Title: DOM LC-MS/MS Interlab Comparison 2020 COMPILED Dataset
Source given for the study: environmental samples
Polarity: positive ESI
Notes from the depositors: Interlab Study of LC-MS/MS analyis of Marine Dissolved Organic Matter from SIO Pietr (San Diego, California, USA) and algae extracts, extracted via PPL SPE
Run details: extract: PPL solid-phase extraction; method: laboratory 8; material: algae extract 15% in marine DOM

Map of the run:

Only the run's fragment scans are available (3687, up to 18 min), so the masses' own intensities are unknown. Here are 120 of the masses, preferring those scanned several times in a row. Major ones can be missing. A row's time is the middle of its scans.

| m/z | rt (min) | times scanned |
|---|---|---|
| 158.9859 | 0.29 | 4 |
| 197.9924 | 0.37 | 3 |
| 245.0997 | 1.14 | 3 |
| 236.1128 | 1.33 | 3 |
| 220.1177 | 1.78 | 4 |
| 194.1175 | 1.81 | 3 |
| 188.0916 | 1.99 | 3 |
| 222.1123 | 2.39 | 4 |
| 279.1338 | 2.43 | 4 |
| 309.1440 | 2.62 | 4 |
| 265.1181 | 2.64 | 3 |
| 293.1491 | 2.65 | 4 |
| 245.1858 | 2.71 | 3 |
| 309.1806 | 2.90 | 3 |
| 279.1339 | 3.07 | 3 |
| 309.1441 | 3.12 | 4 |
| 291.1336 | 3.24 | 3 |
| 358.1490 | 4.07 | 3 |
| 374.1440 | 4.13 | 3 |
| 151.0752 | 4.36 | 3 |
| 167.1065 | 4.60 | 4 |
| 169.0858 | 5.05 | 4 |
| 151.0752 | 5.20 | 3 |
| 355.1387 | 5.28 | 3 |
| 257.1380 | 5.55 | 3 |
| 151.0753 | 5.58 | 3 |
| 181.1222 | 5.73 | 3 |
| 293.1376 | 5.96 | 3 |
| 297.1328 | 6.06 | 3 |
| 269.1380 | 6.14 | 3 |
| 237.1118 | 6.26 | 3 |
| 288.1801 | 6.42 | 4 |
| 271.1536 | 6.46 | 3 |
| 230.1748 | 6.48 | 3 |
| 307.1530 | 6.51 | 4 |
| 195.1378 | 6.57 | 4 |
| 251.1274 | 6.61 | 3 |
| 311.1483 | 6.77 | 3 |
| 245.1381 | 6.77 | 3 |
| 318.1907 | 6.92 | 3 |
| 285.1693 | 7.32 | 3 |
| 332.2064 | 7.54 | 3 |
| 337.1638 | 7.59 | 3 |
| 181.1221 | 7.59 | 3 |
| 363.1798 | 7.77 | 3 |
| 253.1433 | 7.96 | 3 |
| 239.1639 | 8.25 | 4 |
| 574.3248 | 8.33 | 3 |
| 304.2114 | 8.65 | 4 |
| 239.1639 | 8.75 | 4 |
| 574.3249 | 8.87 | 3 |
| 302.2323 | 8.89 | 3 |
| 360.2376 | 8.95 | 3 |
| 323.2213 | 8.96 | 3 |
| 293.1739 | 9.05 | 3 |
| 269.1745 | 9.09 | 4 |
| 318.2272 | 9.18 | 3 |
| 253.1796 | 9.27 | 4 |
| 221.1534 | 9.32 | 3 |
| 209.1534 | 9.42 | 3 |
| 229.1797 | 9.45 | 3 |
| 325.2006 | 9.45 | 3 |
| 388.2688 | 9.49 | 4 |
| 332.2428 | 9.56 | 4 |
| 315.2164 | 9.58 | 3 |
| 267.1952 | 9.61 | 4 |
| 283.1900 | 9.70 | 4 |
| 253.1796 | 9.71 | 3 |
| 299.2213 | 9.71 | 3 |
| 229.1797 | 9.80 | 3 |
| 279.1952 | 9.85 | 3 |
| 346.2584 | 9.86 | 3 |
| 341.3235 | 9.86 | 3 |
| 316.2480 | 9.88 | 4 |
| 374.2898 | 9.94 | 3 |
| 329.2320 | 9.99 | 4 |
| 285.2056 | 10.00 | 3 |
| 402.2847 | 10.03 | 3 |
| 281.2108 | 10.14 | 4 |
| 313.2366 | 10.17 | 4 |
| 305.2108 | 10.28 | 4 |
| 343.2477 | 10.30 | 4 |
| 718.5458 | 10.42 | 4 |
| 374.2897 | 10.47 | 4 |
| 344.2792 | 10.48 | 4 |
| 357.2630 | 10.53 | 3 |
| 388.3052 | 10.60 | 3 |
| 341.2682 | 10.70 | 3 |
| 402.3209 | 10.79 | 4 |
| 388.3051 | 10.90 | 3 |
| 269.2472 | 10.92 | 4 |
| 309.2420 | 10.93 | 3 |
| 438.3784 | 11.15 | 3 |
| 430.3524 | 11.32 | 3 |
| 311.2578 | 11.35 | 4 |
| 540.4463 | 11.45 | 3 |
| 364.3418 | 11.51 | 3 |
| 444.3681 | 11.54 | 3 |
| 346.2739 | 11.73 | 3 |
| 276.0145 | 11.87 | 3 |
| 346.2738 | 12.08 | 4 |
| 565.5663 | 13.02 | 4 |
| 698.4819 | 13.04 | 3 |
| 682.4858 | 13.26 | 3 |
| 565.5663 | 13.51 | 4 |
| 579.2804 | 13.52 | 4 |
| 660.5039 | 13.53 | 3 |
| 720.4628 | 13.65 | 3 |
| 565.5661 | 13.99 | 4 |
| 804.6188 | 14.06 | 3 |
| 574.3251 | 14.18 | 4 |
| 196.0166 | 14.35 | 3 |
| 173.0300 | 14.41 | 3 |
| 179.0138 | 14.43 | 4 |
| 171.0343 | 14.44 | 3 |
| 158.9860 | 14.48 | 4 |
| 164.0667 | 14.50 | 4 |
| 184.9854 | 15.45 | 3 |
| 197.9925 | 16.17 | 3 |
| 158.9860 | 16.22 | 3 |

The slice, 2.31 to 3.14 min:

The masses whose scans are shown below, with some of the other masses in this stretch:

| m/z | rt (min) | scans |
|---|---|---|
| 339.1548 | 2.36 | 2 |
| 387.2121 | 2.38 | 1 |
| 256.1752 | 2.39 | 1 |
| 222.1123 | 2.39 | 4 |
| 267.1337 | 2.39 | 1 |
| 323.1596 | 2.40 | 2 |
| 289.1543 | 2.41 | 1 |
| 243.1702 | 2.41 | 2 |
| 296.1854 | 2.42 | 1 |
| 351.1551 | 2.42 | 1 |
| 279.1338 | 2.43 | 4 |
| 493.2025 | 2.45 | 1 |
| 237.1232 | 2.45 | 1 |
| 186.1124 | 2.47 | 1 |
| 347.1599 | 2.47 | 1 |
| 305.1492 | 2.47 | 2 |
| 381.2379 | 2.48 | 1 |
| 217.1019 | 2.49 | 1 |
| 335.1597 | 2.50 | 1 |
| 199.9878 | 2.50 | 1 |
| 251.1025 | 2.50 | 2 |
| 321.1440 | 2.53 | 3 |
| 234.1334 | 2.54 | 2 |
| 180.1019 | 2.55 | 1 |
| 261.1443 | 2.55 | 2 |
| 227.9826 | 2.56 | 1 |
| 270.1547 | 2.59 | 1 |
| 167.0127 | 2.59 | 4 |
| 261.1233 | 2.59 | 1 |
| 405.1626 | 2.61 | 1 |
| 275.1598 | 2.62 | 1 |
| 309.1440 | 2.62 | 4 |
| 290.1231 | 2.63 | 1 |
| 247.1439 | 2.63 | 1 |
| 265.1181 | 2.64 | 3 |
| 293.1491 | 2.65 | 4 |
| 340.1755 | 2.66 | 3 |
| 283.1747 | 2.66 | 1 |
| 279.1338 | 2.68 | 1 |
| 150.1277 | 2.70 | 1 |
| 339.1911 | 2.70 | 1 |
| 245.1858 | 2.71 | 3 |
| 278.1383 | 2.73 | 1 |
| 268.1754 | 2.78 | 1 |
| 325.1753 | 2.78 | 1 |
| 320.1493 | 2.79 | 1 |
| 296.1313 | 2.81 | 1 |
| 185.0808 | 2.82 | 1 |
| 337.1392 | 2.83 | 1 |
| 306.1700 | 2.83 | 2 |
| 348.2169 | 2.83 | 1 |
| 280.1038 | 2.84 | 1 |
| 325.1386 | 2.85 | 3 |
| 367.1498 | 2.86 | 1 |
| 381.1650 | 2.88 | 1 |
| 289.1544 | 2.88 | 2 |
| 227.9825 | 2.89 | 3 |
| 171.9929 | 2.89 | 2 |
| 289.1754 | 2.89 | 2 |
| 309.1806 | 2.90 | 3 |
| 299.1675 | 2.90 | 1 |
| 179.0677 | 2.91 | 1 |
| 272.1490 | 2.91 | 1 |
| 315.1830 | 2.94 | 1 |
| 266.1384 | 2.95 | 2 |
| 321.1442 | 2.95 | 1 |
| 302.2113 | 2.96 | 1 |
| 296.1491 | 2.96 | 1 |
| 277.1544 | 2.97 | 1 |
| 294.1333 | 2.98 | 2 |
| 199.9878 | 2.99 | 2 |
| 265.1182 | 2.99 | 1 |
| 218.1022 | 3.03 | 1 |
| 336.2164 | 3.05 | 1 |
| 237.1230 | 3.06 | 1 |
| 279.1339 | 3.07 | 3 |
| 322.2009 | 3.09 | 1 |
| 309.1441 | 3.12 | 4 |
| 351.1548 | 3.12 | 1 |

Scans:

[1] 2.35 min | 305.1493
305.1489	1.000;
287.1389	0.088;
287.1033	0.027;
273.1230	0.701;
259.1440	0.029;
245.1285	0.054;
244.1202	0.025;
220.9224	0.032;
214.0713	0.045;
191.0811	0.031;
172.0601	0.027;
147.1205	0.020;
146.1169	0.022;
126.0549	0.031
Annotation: Likely formula C16H20N2O4 ([M+H]+, ion C16H21N2O4+).
Annotated peaks:
- m/z 305.1489 precursor
- m/z 287.1389 C16H19N2O3+ (H2O lost)
- m/z 273.1230 C15H17N2O3+ (CH4O lost)
- m/z 259.1440 C15H19N2O2+ (CH2O2 lost)
- m/z 245.1285 C14H17N2O2+ (C2H4O2 lost)
- m/z 191.0811 C10H11N2O2+
- m/z 126.0549 C6H8NO2+

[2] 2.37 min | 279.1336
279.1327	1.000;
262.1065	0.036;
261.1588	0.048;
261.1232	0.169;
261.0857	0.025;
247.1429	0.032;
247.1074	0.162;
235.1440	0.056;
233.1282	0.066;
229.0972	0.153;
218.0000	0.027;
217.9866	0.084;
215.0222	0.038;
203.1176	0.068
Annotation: Precursor loses H2O to 261.1232, CH4O to 247.1074, CO2 to 235.1440, CH2O2 to 233.1282. Formula candidates: C14H19N2O4+, score 0.97. If right, neutral C14H18N2O4, [M+H]+. Assuming C14H19N2O4+: fragment formulas: 261.1232 C14H17N2O3+, 247.1074 C13H15N2O3+, 235.1440 C13H19N2O2+, 233.1282 C13H17N2O2+, 229.0972 C13H13N2O2+, 203.1176 C12H15N2O+. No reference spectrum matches.

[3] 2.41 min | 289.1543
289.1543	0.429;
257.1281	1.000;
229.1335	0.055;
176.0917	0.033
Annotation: The ion is C16H21N2O3+.
Annotated peaks:
- m/z 289.1543 precursor
- m/z 257.1281 C15H17N2O2+ (CH4O lost)
- m/z 229.1335 C14H17N2O+ (C2H4O2 lost)

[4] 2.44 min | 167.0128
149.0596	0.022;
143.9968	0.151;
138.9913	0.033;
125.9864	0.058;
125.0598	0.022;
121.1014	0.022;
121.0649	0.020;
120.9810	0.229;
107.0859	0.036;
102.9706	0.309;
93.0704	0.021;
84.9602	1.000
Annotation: Reads as inorganic or metal-containing ion.

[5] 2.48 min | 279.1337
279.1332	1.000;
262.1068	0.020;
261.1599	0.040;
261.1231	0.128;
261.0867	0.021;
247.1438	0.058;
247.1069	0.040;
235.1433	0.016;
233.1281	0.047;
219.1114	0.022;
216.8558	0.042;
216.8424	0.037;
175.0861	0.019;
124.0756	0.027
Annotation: Best ion formula, uncertain: C14H19N2O4+.

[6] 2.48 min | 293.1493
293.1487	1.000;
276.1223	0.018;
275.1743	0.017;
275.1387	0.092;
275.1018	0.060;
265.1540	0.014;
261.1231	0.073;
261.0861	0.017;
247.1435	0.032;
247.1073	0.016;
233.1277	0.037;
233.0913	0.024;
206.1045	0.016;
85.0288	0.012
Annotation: The ion is C15H21N2O4+.

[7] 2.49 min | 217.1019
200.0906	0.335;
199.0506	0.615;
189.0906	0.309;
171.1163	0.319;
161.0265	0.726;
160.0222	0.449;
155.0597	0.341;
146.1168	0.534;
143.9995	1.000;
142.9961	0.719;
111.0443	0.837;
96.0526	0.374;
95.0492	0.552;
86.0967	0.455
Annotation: By mass alone: 111.0443 C6H7O2+, 95.0492 C6H7O+, 86.0967 C5H12N+. Possible markers: 86.0967 (leucine or isoleucine immonium). No confident formula. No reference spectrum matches.

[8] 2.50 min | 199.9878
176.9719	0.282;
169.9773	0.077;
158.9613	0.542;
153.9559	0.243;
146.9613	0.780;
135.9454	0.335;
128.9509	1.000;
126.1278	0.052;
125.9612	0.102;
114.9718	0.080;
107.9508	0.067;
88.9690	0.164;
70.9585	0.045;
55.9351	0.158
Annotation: Reads as inorganic or metal-containing ion.

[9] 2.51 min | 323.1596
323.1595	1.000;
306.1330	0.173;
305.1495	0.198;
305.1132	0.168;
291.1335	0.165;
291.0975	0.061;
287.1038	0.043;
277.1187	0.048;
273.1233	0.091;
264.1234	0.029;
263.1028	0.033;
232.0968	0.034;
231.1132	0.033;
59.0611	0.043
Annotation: Best ion formula, uncertain: C16H23N2O5+.
Annotated peaks:
- m/z 323.1595 precursor
- m/z 305.1495 C16H21N2O4+ (H2O lost)
- m/z 291.1335 C15H19N2O4+ (CH4O lost)
- m/z 277.1187 C14H17N2O4+ (C2H6O lost)
- m/z 273.1233 C15H17N2O3+
- m/z 264.1234 C14H18NO4+ (C2H5NO lost)
- m/z 263.1028 C13H15N2O4+ (C3H8O lost)
- m/z 232.0968 C13H14NO3+ (C3H9NO2 lost)
- m/z 231.1132 C13H15N2O2+ (C3H8O3 lost)
- m/z 59.0611 C2H7N2+

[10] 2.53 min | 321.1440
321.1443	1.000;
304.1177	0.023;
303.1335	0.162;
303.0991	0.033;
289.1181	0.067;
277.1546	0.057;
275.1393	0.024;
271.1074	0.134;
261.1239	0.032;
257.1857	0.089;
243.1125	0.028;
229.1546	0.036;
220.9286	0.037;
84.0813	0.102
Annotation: Best ion formula, uncertain: C16H21N2O5+.
Annotated peaks:
- m/z 321.1443 precursor
- m/z 304.1177 C16H18NO5+ (NH3 lost)
- m/z 303.1335 C16H19N2O4+ (H2O lost)
- m/z 289.1181 C15H17N2O4+ (CH4O lost)
- m/z 277.1546 C15H21N2O3+ (CO2 lost)
- m/z 275.1393 C15H19N2O3+ (CH2O2 lost)
- m/z 271.1074 C15H15N2O3+
- m/z 261.1239 C14H17N2O3+ (C2H4O2 lost)
- m/z 243.1125 C14H15N2O2+ (C2H6O3 lost)
- m/z 84.0813 C5H10N+

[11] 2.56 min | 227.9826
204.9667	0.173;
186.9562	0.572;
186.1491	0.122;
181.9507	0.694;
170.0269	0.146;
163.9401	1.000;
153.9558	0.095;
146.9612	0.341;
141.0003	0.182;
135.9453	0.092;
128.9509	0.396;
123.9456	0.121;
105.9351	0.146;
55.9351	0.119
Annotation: Reads as inorganic or metal-containing ion.

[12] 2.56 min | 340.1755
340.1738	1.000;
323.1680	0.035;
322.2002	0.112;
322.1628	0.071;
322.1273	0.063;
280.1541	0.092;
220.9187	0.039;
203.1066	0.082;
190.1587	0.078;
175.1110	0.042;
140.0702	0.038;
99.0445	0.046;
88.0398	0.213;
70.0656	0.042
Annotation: Precursor loses C2H4O2 to 280.1541. By mass alone: 99.0445 C5H7O2+, 88.0398 C3H6NO2+, 70.0656 C4H8N+. Possible markers: 70.0656 (proline immonium). No confident formula. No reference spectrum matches.

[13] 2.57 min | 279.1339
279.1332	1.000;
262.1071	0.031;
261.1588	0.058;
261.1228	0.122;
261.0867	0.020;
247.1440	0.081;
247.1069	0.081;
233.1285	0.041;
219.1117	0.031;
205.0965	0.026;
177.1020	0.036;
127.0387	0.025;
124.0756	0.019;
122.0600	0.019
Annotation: Best ion formula, uncertain: C14H19N2O4+.
Annotated peaks:
- m/z 279.1332 precursor
- m/z 262.1071 C14H16NO4+ (NH3 lost)
- m/z 261.1228 C14H17N2O3+ (H2O lost)
- m/z 233.1285 C13H17N2O2+ (CH2O2 lost)
- m/z 205.0965 C11H13N2O2+ (C3H6O2 lost)
- m/z 177.1020 C10H13N2O+
- m/z 127.0387 C6H7O3+
- m/z 124.0756 C7H10NO+
- m/z 122.0600 C7H8NO+

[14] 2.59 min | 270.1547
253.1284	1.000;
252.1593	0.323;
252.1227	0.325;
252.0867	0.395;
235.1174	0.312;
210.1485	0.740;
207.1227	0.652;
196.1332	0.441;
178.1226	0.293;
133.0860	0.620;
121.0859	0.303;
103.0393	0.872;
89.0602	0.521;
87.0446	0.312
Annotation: Best ion formula, uncertain: C10H24NO7+.

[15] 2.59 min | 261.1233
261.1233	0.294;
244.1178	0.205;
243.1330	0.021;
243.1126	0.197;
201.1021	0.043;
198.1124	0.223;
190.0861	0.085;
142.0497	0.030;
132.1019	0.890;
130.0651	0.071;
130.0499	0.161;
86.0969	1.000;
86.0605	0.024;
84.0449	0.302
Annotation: The ion is C14H17N2O3+. Class: Carboxylic acids and derivatives.
Annotated peaks:
- m/z 261.1233 precursor
- m/z 243.1126 C14H15N2O2+ (H2O lost)
- m/z 201.1021 C12H13N2O+ (C2H4O2 lost)
- m/z 190.0861 C11H12NO2+ (C3H5NO lost)
- m/z 130.0651 C9H8N+
- m/z 130.0499 C5H8NO3+
- m/z 86.0969 C5H12N+
- m/z 84.0449 C4H6NO+

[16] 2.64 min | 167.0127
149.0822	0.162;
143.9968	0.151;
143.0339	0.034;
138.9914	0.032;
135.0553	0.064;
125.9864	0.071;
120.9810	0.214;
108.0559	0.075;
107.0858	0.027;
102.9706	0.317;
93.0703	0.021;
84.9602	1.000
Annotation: Reads as inorganic or metal-containing ion.

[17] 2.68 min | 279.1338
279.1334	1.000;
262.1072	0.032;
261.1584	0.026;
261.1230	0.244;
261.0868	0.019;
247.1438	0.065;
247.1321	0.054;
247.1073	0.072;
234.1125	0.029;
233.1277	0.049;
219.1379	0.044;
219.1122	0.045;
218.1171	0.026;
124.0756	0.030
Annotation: Best ion formula, uncertain: C14H19N2O4+. May be an in-source fragment.
Annotated peaks:
- m/z 279.1334 precursor
- m/z 262.1072 C14H16NO4+ (NH3 lost)
- m/z 261.1230 C14H17N2O3+ (H2O lost)
- m/z 247.1073 C13H15N2O3+ (CH4O lost)
- m/z 234.1125 C13H16NO3+ (CH3NO lost)
- m/z 219.1122 C12H15N2O2+ (C2H4O2 lost)
- m/z 218.1171 C13H16NO2+ (CH3NO2 lost)
- m/z 124.0756 C7H10NO+

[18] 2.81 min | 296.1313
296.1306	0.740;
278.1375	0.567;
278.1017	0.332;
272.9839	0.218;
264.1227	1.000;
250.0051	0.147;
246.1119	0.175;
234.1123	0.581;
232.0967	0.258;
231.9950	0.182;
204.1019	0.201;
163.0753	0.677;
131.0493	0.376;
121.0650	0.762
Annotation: By mass alone: 121.0650 C8H9O+. No confident formula. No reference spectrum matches.

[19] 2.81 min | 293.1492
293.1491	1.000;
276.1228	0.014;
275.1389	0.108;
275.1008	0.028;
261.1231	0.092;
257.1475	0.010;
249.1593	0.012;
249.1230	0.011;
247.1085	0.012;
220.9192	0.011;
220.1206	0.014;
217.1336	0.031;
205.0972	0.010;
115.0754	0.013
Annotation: The ion is C15H21N2O4+.
Annotated peaks:
- m/z 293.1491 precursor
- m/z 276.1228 C15H18NO4+ (NH3 lost)
- m/z 275.1389 C15H19N2O3+ (H2O lost)
- m/z 261.1231 C14H17N2O3+ (CH4O lost)
- m/z 249.1593 C14H21N2O2+ (CO2 lost)
- m/z 249.1230 C13H17N2O3+ (C2H4O lost)
- m/z 247.1085 C13H15N2O3+ (C2H6O lost)
- m/z 220.1206 C12H16N2O2+•
- m/z 217.1336 C13H17N2O+ (C2H4O3 lost)
- m/z 205.0972 C11H13N2O2+ (C4H8O2 lost)
- m/z 115.0754 C6H11O2+

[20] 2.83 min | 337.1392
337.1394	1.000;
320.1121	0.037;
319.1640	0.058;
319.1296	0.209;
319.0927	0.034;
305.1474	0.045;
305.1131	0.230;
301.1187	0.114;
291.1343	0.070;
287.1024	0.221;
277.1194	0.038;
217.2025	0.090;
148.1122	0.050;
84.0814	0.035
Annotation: Best ion formula, uncertain: C16H21N2O6+.
Annotated peaks:
- m/z 337.1394 precursor
- m/z 319.1296 C16H19N2O5+ (H2O lost)
- m/z 305.1131 C15H17N2O5+ (CH4O lost)
- m/z 301.1187 C16H17N2O4+ (2 H2O lost)
- m/z 291.1343 C15H19N2O4+ (CH2O2 lost)
- m/z 287.1024 C15H15N2O4+
- m/z 277.1194 C14H17N2O4+ (C2H4O2 lost)
- m/z 148.1122 C10H14N+
- m/z 84.0814 C5H10N+

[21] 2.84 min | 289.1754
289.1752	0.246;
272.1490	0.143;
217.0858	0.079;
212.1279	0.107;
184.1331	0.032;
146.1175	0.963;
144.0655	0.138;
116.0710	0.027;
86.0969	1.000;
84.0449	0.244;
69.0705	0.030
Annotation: Likely formula C13H24N2O5 ([M+H]+, ion C13H25N2O5+). Class: Carboxylic acids and derivatives.
Ranked candidates for C13H24N2O5 [M+H]+:
- COC(=O)C(N)CCC(=O)NC(CC(C)C)C(=O)OC (in silico): 0.13
- none of these: 0.87
Annotated peaks:
- m/z 289.1752 precursor
- m/z 272.1490 C13H22NO5+ (NH3 lost)
- m/z 212.1279 C11H18NO3+ (C2H7NO2 lost)
- m/z 146.1175 C7H16NO2+
- m/z 144.0655 C6H10NO3+
- m/z 86.0969 C5H12N+
- m/z 84.0449 C4H6NO+

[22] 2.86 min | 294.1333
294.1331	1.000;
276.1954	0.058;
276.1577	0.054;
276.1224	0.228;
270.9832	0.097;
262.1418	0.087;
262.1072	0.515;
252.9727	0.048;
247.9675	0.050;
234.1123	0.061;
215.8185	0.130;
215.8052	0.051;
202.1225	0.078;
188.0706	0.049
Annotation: The ion is C15H20NO5+.
Annotated peaks:
- m/z 294.1331 precursor
- m/z 262.1072 C14H16NO4+ (CH4O lost)
- m/z 234.1123 C13H16NO3+ (C2H4O2 lost)
- m/z 202.1225 C13H16NO+ (C2H4O4 lost)
- m/z 188.0706 C11H10NO2+

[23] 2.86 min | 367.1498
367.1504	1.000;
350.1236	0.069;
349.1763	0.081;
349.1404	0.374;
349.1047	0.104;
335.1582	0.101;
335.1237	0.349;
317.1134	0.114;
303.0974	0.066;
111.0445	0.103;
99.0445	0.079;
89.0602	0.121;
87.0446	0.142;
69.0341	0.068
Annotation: Likely formula C17H22N2O7 ([M+H]+, ion C17H23N2O7+).
Annotated peaks:
- m/z 367.1504 precursor
- m/z 350.1236 C17H20NO7+ (NH3 lost)
- m/z 349.1404 C17H21N2O6+ (H2O lost)
- m/z 335.1237 C16H19N2O6+ (CH4O lost)
- m/z 317.1134 C16H17N2O5+
- m/z 303.0974 C15H15N2O5+
- m/z 111.0445 C6H7O2+
- m/z 99.0445 C5H7O2+
- m/z 89.0602 C4H9O2+
- m/z 87.0446 C4H7O2+
- m/z 69.0341 C4H5O+

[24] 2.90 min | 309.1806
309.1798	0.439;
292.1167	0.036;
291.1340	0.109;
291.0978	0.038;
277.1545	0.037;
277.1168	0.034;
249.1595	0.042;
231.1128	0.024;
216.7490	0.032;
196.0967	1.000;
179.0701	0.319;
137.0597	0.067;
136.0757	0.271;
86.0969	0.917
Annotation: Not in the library, but it fragments like Ile-Tyr (CCC(C)C(N)C(=O)NC(Cc1ccc(O)cc1)C(=O)O) offset by +14.0157 = +CH2. Likely C16H24N2O4, observed as [M+H]+. The scaffold is a hypothesis.
Annotated peaks:
- m/z 309.1798 precursor
- m/z 249.1595 C14H21N2O2+ (C2H4O2 lost)
- m/z 196.0967 C10H14NO3+
- m/z 179.0701 C10H11O3+
- m/z 137.0597 C8H9O2+
- m/z 136.0757 C8H10NO+
- m/z 86.0969 C5H12N+

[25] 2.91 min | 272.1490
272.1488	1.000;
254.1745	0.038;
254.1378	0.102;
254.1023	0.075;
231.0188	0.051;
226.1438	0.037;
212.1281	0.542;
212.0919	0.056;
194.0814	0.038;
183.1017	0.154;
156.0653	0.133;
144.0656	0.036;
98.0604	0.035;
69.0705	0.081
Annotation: Elutes with scan 21, and the two masses fit one molecule, C13H24N2O5, as [M+H]+ there and [M+H-NH3]+ here. The ion is then C13H22NO5+.
Annotated peaks:
- m/z 272.1488 precursor
- m/z 226.1438 C12H20NO3+ (CH2O2 lost)
- m/z 212.1281 C11H18NO3+ (C2H4O2 lost)
- m/z 212.0919 C10H14NO4+ (C3H8O lost)
- m/z 194.0814 C10H12NO3+
- m/z 183.1017 C10H15O3+ (C3H7NO2 lost)
- m/z 156.0653 C7H10NO3+
- m/z 144.0656 C6H10NO3+
- m/z 98.0604 C5H8NO+
- m/z 69.0705 C5H9+

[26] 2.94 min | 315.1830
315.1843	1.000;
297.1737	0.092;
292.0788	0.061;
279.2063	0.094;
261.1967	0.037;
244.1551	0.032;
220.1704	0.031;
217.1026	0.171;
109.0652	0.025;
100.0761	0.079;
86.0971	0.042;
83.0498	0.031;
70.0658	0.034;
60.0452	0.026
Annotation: Precursor loses H2O to 297.1737, HCl to 279.2063. By mass alone: 109.0652 C7H9O+, 100.0761 C5H10NO+, 83.0498 C5H7O+. No confident formula. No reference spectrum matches.

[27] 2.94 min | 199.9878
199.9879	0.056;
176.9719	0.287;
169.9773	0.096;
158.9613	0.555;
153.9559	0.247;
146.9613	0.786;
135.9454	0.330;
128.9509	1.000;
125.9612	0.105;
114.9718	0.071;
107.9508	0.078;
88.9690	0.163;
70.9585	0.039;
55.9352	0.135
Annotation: Reads as inorganic or metal-containing ion.

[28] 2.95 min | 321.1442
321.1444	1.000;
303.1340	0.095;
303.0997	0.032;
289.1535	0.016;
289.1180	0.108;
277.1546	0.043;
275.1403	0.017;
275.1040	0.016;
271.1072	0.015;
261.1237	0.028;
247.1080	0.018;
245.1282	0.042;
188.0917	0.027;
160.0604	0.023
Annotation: The ion is C16H21N2O5+.
Annotated peaks:
- m/z 321.1444 precursor
- m/z 303.1340 C16H19N2O4+ (H2O lost)
- m/z 289.1180 C15H17N2O4+ (CH4O lost)
- m/z 277.1546 C15H21N2O3+ (CO2 lost)
- m/z 275.1403 C15H19N2O3+ (CH2O2 lost)
- m/z 275.1040 C14H15N2O4+ (C2H6O lost)
- m/z 261.1237 C14H17N2O3+ (C2H4O2 lost)
- m/z 247.1080 C13H15N2O3+ (C3H6O2 lost)
- m/z 245.1282 C14H17N2O2+ (C2H4O3 lost)
- m/z 188.0917 C8H14NO4+
- m/z 160.0604 C6H10NO4+

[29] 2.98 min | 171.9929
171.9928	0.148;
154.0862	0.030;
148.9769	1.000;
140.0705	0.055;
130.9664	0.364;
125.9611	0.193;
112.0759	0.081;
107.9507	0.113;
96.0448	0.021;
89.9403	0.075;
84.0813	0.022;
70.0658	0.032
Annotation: Reads as inorganic or metal-containing ion.

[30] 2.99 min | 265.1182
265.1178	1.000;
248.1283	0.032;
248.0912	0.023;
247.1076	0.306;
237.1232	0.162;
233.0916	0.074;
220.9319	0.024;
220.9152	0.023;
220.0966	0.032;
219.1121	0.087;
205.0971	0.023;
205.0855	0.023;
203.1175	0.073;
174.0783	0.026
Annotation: Likely formula C13H16N2O4 ([M+H]+, ion C13H17N2O4+).
Annotated peaks:
- m/z 265.1178 precursor
- m/z 248.0912 C13H14NO4+ (NH3 lost)
- m/z 247.1076 C13H15N2O3+ (H2O lost)
- m/z 237.1232 C12H17N2O3+ (CO lost)
- m/z 233.0916 C12H13N2O3+ (CH4O lost)
- m/z 220.0966 C12H14NO3+ (CH3NO lost)
- m/z 205.0971 C11H13N2O2+ (C2H4O2 lost)
- m/z 205.0855 C12H13O3+ (CH4N2O lost)
- m/z 203.1175 C12H15N2O+ (CH2O3 lost)

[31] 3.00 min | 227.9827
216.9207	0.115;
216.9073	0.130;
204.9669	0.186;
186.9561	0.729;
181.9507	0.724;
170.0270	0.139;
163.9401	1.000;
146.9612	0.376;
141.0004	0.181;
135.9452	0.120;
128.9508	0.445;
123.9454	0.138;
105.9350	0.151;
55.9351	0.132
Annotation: Reads as inorganic or metal-containing ion.

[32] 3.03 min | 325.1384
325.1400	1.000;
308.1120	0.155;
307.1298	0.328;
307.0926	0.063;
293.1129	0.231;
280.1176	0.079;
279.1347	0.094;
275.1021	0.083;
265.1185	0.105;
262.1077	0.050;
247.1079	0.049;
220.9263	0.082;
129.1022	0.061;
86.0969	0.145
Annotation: The ion is C15H21N2O6+. A better scan would help confirm this.
Annotated peaks:
- m/z 325.1400 precursor
- m/z 307.1298 C15H19N2O5+ (H2O lost)
- m/z 293.1129 C14H17N2O5+ (CH4O lost)
- m/z 280.1176 C14H18NO5+ (CH3NO lost)
- m/z 279.1347 C14H19N2O4+ (CH2O2 lost)
- m/z 265.1185 C13H17N2O4+ (C2H4O2 lost)
- m/z 262.1077 C14H16NO4+ (CH5NO2 lost)
- m/z 247.1079 C13H15N2O3+ (C2H6O3 lost)
- m/z 129.1022 C6H13N2O+
- m/z 86.0969 C5H12N+

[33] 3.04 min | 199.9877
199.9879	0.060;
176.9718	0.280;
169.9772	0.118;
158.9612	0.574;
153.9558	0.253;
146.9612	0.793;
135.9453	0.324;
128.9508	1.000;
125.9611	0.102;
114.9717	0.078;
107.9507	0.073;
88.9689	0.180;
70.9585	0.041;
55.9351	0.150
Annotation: Reads as inorganic or metal-containing ion.

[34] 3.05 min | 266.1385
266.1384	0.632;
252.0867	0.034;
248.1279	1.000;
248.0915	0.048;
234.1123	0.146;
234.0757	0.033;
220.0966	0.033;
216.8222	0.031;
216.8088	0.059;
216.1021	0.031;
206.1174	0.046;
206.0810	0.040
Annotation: The ion is C14H20NO4+.
Annotated peaks:
- m/z 266.1384 precursor
- m/z 248.1279 C14H18NO3+ (H2O lost)
- m/z 234.1123 C13H16NO3+ (CH4O lost)
- m/z 206.1174 C12H16NO2+ (C2H4O2 lost)
- m/z 206.0810 C11H12NO3+ (C3H8O lost)

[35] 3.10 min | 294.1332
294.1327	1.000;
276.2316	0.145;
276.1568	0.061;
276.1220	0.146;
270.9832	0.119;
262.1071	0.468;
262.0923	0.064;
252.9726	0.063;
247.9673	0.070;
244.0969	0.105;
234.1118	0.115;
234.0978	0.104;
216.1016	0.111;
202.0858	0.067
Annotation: The ion is C15H20NO5+.

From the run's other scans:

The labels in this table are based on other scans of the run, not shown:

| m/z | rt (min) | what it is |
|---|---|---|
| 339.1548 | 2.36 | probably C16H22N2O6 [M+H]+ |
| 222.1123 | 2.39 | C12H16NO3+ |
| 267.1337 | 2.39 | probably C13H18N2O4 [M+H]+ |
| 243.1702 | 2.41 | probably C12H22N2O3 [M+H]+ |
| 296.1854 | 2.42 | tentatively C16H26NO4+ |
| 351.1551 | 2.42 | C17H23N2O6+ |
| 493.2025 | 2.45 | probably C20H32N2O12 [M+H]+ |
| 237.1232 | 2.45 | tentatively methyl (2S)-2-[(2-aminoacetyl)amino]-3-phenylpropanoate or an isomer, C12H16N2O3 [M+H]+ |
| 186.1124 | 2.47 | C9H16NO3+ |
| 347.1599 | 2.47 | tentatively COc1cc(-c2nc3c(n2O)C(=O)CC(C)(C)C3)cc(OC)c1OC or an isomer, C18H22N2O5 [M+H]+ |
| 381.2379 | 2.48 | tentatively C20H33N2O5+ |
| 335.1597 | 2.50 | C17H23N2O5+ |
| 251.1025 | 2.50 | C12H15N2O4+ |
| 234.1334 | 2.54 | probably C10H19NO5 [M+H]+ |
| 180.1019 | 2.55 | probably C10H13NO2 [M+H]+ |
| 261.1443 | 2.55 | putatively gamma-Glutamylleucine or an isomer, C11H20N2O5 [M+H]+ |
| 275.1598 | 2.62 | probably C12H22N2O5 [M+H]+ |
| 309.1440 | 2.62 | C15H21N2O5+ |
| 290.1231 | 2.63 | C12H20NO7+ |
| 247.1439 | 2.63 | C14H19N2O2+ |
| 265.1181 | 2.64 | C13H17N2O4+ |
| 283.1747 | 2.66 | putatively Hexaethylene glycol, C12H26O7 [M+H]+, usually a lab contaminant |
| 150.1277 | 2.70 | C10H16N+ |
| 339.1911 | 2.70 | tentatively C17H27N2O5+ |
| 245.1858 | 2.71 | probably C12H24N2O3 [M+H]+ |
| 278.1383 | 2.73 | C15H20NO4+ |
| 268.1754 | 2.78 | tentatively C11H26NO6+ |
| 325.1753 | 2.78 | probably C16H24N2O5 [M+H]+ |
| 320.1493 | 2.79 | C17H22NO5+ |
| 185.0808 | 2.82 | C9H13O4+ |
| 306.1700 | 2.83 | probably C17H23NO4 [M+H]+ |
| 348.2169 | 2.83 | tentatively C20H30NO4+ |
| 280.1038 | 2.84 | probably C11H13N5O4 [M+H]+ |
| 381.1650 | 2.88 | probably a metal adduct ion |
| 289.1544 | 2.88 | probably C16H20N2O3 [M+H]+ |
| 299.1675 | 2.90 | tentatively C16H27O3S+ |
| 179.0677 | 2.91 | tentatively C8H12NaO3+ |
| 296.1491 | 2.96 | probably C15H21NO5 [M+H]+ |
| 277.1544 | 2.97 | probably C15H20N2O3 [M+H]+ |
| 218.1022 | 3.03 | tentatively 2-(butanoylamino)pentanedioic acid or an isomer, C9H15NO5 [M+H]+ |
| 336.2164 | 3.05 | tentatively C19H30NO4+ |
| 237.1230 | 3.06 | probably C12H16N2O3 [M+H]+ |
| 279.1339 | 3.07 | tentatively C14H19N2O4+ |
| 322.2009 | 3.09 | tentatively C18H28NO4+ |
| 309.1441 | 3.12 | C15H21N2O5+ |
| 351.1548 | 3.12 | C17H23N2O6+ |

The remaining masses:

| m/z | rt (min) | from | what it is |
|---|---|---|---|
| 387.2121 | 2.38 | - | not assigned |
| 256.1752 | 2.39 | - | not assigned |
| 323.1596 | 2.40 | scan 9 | tentatively C16H23N2O5+ |
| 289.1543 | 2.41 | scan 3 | C16H21N2O3+ |
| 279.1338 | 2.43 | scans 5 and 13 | tentatively C14H19N2O4+ |
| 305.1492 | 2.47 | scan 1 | probably C16H20N2O4 [M+H]+ |
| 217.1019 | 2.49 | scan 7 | not assigned |
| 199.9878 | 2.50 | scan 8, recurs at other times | probably an inorganic or metal-containing ion (perhaps background, or a peak's tail) |
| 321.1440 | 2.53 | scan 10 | tentatively C16H21N2O5+ |
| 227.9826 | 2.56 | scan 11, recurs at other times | probably an inorganic or metal-containing ion (perhaps background, or a peak's tail) |
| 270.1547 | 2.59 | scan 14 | tentatively C10H24NO7+ |
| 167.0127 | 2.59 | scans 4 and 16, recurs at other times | probably an inorganic or metal-containing ion (perhaps background, or a peak's tail) |
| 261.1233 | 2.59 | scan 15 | C14H17N2O3+ |
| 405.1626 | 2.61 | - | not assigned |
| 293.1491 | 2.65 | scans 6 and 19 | probably C15H21N2O4+ |
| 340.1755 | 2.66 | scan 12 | not assigned |
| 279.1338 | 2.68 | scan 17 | tentatively C14H19N2O4+ |
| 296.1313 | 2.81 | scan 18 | not assigned |
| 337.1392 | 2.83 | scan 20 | tentatively C16H21N2O6+ |
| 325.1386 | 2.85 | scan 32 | probably C15H21N2O6+ |
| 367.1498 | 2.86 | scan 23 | probably C17H22N2O7 [M+H]+ |
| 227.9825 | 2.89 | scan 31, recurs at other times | probably an inorganic or metal-containing ion (perhaps background, or a peak's tail) |
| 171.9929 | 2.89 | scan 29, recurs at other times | probably an inorganic or metal-containing ion (perhaps background, or a peak's tail) |
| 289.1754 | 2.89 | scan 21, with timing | probably [M+NH4]+ of the molecule that gives 272.1490 (C13H21NO5) |
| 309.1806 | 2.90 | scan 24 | probably C16H24N2O4 [M+H]+ |
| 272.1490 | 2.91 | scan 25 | probably C13H21NO5 [M+H]+ |
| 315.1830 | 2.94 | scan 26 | not assigned |
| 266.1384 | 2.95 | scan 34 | C14H20NO4+ |
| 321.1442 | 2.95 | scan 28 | C16H21N2O5+ |
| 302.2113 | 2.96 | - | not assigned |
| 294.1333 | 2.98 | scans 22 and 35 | C15H20NO5+ |
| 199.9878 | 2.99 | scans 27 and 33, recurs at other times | probably an inorganic or metal-containing ion (perhaps background, or a peak's tail) |
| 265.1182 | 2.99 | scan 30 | probably C13H16N2O4 [M+H]+ |

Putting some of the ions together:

- At 2.91 min, 2 masses probably come from one molecule, C13H21NO5: 272.1490 [M+H]+ and 289.1754 [M+NH4]+.